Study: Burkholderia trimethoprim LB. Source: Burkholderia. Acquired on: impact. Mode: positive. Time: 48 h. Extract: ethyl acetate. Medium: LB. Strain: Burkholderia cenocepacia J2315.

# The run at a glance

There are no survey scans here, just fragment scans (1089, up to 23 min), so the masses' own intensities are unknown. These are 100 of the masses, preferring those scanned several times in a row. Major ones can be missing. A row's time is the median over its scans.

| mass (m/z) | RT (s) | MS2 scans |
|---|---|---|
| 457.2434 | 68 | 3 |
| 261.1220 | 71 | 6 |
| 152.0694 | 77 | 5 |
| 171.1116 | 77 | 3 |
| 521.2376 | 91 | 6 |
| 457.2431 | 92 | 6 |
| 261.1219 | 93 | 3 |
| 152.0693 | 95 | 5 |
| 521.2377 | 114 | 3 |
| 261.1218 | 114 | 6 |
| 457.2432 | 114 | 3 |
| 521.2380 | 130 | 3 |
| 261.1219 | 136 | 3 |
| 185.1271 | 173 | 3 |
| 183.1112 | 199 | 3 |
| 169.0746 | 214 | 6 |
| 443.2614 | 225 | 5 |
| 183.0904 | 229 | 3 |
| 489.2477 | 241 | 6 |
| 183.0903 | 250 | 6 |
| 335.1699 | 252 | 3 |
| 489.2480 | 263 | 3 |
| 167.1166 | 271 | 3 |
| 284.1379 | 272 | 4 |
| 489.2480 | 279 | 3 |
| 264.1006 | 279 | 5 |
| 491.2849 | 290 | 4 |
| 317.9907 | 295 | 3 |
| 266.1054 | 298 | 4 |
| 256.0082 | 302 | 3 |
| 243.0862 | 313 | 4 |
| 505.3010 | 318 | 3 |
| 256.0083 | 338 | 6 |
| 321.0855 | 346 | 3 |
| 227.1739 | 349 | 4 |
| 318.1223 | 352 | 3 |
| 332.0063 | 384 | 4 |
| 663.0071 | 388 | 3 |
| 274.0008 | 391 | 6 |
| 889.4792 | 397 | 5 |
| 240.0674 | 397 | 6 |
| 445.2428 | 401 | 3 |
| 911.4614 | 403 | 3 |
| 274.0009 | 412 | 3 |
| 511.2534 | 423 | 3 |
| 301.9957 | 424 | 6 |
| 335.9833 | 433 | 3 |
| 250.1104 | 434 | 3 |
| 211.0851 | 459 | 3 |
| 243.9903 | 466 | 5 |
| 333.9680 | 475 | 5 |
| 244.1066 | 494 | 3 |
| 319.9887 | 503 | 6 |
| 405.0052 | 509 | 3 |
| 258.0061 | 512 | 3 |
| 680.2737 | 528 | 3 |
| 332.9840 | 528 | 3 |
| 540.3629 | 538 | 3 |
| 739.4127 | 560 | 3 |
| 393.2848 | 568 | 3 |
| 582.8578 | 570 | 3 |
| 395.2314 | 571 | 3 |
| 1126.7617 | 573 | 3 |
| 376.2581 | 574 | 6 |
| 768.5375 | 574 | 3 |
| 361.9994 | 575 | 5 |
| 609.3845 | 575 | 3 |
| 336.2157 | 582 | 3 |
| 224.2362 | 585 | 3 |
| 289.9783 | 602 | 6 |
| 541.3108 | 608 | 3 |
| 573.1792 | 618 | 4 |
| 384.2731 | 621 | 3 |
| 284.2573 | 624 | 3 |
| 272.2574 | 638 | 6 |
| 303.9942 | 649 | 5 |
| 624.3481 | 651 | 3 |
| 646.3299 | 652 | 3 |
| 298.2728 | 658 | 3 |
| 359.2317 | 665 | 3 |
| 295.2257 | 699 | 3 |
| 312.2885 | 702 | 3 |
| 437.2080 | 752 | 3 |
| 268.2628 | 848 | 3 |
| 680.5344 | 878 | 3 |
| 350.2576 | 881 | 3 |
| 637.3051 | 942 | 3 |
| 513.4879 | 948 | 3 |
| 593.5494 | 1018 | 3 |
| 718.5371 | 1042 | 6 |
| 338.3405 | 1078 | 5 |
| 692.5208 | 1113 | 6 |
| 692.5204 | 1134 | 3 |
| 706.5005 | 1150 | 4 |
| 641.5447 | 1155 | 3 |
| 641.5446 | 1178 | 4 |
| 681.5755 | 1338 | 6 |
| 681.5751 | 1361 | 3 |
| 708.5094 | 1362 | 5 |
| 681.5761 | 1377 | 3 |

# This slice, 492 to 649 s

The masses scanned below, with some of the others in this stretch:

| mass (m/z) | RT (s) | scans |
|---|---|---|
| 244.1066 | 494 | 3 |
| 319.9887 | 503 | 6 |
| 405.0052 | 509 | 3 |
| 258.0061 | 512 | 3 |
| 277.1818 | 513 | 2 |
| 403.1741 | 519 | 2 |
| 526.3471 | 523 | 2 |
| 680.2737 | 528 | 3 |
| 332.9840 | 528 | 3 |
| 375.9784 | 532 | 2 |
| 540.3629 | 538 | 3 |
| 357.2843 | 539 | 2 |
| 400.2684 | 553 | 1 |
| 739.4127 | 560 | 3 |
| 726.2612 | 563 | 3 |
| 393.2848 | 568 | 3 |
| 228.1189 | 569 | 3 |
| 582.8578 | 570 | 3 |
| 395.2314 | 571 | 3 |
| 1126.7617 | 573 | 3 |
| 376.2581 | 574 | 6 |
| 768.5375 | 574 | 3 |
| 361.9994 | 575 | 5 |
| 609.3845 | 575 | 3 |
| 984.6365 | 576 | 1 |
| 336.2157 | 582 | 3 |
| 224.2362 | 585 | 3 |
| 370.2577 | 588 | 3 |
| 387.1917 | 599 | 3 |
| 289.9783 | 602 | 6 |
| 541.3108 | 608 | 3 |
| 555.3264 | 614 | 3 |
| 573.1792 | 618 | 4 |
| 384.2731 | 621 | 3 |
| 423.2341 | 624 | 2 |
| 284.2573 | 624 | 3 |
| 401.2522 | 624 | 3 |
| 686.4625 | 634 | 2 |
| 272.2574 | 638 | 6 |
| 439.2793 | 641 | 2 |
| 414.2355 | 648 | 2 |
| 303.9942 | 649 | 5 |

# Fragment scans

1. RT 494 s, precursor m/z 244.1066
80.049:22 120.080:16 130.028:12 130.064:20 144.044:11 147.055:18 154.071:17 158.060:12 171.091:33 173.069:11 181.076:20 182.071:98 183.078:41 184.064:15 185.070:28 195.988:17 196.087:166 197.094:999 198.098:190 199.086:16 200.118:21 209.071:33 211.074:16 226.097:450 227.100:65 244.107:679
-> Ion C13H14N3O2+, likely [M+H]+ of C13H13N3O2; structure open. Confidence 0.79.
Peak assignments: 182.071 C11H8N3+ (C2H6O2 lost); 196.087 C12H10N3+ (CH4O2 lost); 226.097 C13H12N3O+ (H2O lost); 244.107 C13H14N3O2+ (precursor)

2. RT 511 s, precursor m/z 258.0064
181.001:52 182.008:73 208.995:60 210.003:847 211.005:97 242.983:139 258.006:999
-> Ion formula probably C10H12NOS3+. Confidence 0.54.
Ranked candidates for C10H11NOS3 [M+H]+: CSc1cc(O)c(SC)c2sc(C)nc12 (in silico) 0.13; something else 0.87
Peak assignments: 182.008 C8H8NS2+ (C2H4OS lost); 210.003 C9H8NOS2+ (CH4S lost); 258.006 C10H12NOS3+ (precursor)

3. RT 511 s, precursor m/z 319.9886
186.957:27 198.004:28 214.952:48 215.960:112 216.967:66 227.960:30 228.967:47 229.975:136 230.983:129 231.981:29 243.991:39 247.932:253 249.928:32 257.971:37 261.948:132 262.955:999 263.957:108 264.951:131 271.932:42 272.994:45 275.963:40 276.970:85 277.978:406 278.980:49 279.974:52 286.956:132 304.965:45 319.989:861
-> Reads as inorganic or metal-containing ion. Confidence 0.80.

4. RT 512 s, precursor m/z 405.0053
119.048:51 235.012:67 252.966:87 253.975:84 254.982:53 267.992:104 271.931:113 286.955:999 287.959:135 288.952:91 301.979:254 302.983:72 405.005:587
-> Reads as inorganic or metal-containing ion. Confidence 0.80.

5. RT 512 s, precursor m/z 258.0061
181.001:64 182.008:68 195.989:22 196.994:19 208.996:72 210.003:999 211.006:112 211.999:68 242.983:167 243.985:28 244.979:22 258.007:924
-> Ion formula probably C10H12NOS3+. Confidence 0.54.
Ranked candidates for C10H11NOS3 [M+H]+: CSc1cc(O)c(SC)c2sc(C)nc12 (in silico) 0.13; something else 0.87
Peak assignments: 182.008 C8H8NS2+ (C2H4OS lost); 210.003 C9H8NOS2+ (CH4S lost); 258.007 C10H12NOS3+ (precursor)

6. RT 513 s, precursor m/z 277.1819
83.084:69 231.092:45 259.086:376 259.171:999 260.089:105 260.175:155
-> Ion C14H29O3S+, likely [M+H]+ of C14H28O3S; structure open. A better scan would help confirm this. Confidence 0.87.
Ranked candidates for C14H28O3S [M+H]+: 2-dodecylsulfinylacetic acid, CCCCCCCCCCCCS(=O)CC(=O)O 0.13; 2-(2-hydroxydodecylsulfanyl)acetic acid, CCCCCCCCCCC(O)CSCC(=O)O 0.03; something else 0.84
Peak assignments: 83.084 C6H11+; 259.171 C14H27O2S+ (H2O lost)

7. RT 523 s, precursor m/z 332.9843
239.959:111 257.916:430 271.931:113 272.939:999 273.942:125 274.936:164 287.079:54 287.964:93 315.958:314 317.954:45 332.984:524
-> Reads as inorganic or metal-containing ion. Confidence 0.80.

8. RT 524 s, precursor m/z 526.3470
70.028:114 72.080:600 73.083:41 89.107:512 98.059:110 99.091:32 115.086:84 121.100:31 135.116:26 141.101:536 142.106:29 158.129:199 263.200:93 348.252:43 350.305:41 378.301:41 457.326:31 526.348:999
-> Small ions: 115.086 C5H11N2O+, 99.091 C5H11N2+, 89.107 C4H13N2+, 72.080 C4H10N+, 70.028 C3H4NO+. Formula candidates: C27H48N3O7+, score 0.11. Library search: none.

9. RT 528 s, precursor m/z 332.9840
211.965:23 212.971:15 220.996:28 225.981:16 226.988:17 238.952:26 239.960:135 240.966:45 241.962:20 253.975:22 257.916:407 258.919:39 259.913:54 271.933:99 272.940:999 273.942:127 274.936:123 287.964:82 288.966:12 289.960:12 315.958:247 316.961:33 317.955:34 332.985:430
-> Reads as inorganic or metal-containing ion. Confidence 0.80.

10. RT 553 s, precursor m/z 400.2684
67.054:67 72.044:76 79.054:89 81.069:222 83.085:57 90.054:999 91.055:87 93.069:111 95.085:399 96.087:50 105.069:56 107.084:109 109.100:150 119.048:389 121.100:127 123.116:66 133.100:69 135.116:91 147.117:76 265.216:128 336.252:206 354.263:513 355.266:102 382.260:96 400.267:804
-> Ion C21H38NO6+, likely [M+H]+ of C21H37NO6; structure open. Confidence 0.82.
Peak assignments: 67.054 C5H7+; 72.044 C3H6NO+; 79.054 C6H7+; 81.069 C6H9+; 83.085 C6H11+; 90.054 C3H8NO2+; 93.069 C7H9+; 95.085 C7H11+; 105.069 C8H9+; 107.084 C8H11+; 109.100 C8H13+; 119.048 C8H7O+; 121.100 C9H13+; 123.116 C9H15+; 133.100 C10H13+; 135.116 C10H15+; 147.117 C11H15+; 265.216 C17H29O2+; 336.252 C20H34NO3+ (CH2O2 + H2O lost); 354.263 C20H36NO4+ (CH2O2 lost); 382.260 C21H36NO5+ (H2O lost); 400.267 C21H38NO6+ (precursor)

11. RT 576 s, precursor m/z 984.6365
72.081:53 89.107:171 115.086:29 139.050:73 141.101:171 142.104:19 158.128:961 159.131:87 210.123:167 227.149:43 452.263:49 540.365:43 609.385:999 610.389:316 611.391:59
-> Small ions: 89.107 C4H13N2+, 72.081 C4H10N+. No formula scored well. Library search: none.

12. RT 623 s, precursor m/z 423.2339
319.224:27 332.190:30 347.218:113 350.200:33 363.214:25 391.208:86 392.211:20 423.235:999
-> Ion C21H36NaO7+, likely [M+Na]+ of C21H36O7; structure open. Confidence 0.92.
Peak assignments: 391.208 C20H32NaO6+ (CH4O lost); 423.235 C21H36NaO7+ (precursor)

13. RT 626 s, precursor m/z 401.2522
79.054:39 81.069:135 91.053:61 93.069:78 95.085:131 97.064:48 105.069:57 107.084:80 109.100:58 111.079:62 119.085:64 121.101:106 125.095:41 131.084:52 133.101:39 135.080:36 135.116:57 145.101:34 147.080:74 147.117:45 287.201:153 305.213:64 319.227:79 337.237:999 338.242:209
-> Elutes with scan 12, and together they fit one molecule, C21H36O7, as [M+Na]+ there and [M+H]+ here. So this ion is probably C21H37O7+.
Peak assignments: 81.069 C6H9+; 91.053 C7H7+; 93.069 C7H9+; 95.085 C7H11+; 97.064 C6H9O+; 105.069 C8H9+; 107.084 C8H11+; 109.100 C8H13+; 111.079 C7H11O+; 119.085 C9H11+; 121.101 C9H13+; 125.095 C8H13O+; 131.084 C10H11+; 135.116 C10H15+; 147.080 C10H11O+; 147.117 C11H15+; 287.201 C19H27O2+; 319.227 C20H31O3+; 337.237 C20H33O4+ (CH2O2 + H2O lost)

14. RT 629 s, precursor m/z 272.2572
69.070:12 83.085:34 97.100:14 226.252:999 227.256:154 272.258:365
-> Tentatively 2-aminohexadecanoic acid, CCCCCCCCCCCCCCC(N)C(=O)O or a related isomer (C16H33NO2, [M+H]+). Confidence 0.53. Class: Carboxylic acids and derivatives.
Peak assignments: 226.252 C15H32N+ (CH2O2 lost); 272.258 C16H34NO2+ (precursor)

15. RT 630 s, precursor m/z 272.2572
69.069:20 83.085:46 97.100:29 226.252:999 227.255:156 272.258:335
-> Tentatively 2-aminohexadecanoic acid, CCCCCCCCCCCCCCC(N)C(=O)O or a related isomer (C16H33NO2, [M+H]+). Confidence 0.53. Class: Carboxylic acids and derivatives.
Peak assignments: 83.085 C6H11+; 226.252 C15H32N+ (CH2O2 lost); 272.258 C16H34NO2+ (precursor)

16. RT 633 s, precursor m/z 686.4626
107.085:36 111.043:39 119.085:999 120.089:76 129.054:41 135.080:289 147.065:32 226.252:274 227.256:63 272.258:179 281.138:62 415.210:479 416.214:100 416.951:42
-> Formula candidates: C40H64NO8+, score 0.22. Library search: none.

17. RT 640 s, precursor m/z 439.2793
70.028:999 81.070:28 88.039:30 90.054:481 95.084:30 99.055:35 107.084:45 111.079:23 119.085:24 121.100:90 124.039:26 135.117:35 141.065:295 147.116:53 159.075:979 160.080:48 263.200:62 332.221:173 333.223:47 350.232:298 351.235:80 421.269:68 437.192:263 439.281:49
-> Ion formula probably C23H39N2O6+. Confidence 0.88.
Peak assignments: 70.028 C3H4NO+; 90.054 C3H8NO2+; 107.084 C8H11+; 121.100 C9H13+; 141.065 C6H9N2O2+; 147.116 C11H15+; 159.075 C6H11N2O3+; 263.200 C17H27O2+; 332.221 C20H30NO3+; 350.232 C20H32NO4+ (C3H7NO2 lost); 421.269 C23H37N2O5+ (H2O lost); 439.281 C23H39N2O6+ (precursor)

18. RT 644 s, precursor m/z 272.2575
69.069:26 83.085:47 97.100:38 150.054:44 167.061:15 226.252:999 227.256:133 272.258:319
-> Tentatively 2-aminohexadecanoic acid, CCCCCCCCCCCCCCC(N)C(=O)O or a related isomer (C16H33NO2, [M+H]+). Confidence 0.53. Class: Carboxylic acids and derivatives.
Peak assignments: 83.085 C6H11+; 226.252 C15H32N+ (CH2O2 lost); 272.258 C16H34NO2+ (precursor)

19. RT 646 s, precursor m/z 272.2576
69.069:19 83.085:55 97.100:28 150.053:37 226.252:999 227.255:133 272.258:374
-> Tentatively 2-aminohexadecanoic acid, CCCCCCCCCCCCCCC(N)C(=O)O or a related isomer (C16H33NO2, [M+H]+). Confidence 0.53. Class: Carboxylic acids and derivatives.
Peak assignments: 83.085 C6H11+; 226.252 C15H32N+ (CH2O2 lost); 272.258 C16H34NO2+ (precursor)

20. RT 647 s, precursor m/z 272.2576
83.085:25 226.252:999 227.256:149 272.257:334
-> Tentatively 2-aminohexadecanoic acid, CCCCCCCCCCCCCCC(N)C(=O)O or a related isomer (C16H33NO2, [M+H]+). Confidence 0.53. Class: Carboxylic acids and derivatives.
Peak assignments: 226.252 C15H32N+ (CH2O2 lost); 272.257 C16H34NO2+ (precursor)

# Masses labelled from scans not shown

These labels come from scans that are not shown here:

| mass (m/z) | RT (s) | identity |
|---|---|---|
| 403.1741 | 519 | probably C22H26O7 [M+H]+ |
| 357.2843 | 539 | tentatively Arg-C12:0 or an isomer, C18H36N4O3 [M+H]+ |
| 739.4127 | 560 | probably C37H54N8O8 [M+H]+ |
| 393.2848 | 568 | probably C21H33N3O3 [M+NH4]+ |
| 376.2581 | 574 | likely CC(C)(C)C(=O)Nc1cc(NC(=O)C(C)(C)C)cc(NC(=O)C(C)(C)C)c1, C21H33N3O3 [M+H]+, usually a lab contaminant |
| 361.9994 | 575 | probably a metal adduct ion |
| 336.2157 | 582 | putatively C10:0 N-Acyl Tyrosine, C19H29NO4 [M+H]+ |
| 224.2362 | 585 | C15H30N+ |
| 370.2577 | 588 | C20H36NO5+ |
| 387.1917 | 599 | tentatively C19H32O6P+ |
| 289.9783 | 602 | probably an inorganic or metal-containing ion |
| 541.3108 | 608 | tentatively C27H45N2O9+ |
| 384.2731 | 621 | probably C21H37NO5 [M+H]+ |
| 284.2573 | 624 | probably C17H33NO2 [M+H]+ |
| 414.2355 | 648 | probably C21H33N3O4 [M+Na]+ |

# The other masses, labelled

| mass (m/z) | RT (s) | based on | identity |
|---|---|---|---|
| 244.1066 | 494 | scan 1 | probably C13H13N3O2 [M+H]+ |
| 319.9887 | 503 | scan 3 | probably an inorganic or metal-containing ion |
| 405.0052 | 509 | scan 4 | probably an inorganic or metal-containing ion |
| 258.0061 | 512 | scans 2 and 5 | tentatively C10H12NOS3+ |
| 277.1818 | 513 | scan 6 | probably C14H28O3S [M+H]+ |
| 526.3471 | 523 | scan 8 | not assigned |
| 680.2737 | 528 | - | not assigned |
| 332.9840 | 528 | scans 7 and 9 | probably an inorganic or metal-containing ion |
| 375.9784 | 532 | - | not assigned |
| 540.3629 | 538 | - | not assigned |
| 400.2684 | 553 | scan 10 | probably C21H37NO6 [M+H]+ |
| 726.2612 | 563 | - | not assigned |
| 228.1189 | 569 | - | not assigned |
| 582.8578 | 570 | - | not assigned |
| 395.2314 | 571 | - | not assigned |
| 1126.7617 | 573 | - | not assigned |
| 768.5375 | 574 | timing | probably [2M+NH4]+ of the molecule that gives 376.2581 (C21H33N3O3), usually a lab contaminant |
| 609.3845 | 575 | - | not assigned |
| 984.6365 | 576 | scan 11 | not assigned |
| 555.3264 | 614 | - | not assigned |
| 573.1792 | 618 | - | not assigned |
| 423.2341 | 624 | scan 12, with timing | probably [M+Na]+ of the molecule that gives 401.2522 (C21H36O7) |
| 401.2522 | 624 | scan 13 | probably C21H36O7 [M+H]+ |
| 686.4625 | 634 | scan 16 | not assigned |
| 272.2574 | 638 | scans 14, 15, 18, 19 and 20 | tentatively 2-aminohexadecanoic acid or an isomer, C16H33NO2 [M+H]+ |
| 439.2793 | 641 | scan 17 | tentatively C23H39N2O6+ |
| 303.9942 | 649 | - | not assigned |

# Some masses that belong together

- At 574 s, 2 masses probably come from one molecule, likely CC(C)(C)C(=O)Nc1cc(NC(=O)C(C)(C)C)cc(NC(=O)C(C)(C)C)c1 (C21H33N3O3), usually a lab contaminant: 376.2581 [M+H]+ and 768.5375 [2M+NH4]+.
- At 624 s, 2 masses probably come from one molecule, C21H36O7: 401.2522 [M+H]+ and 423.2341 [M+Na]+.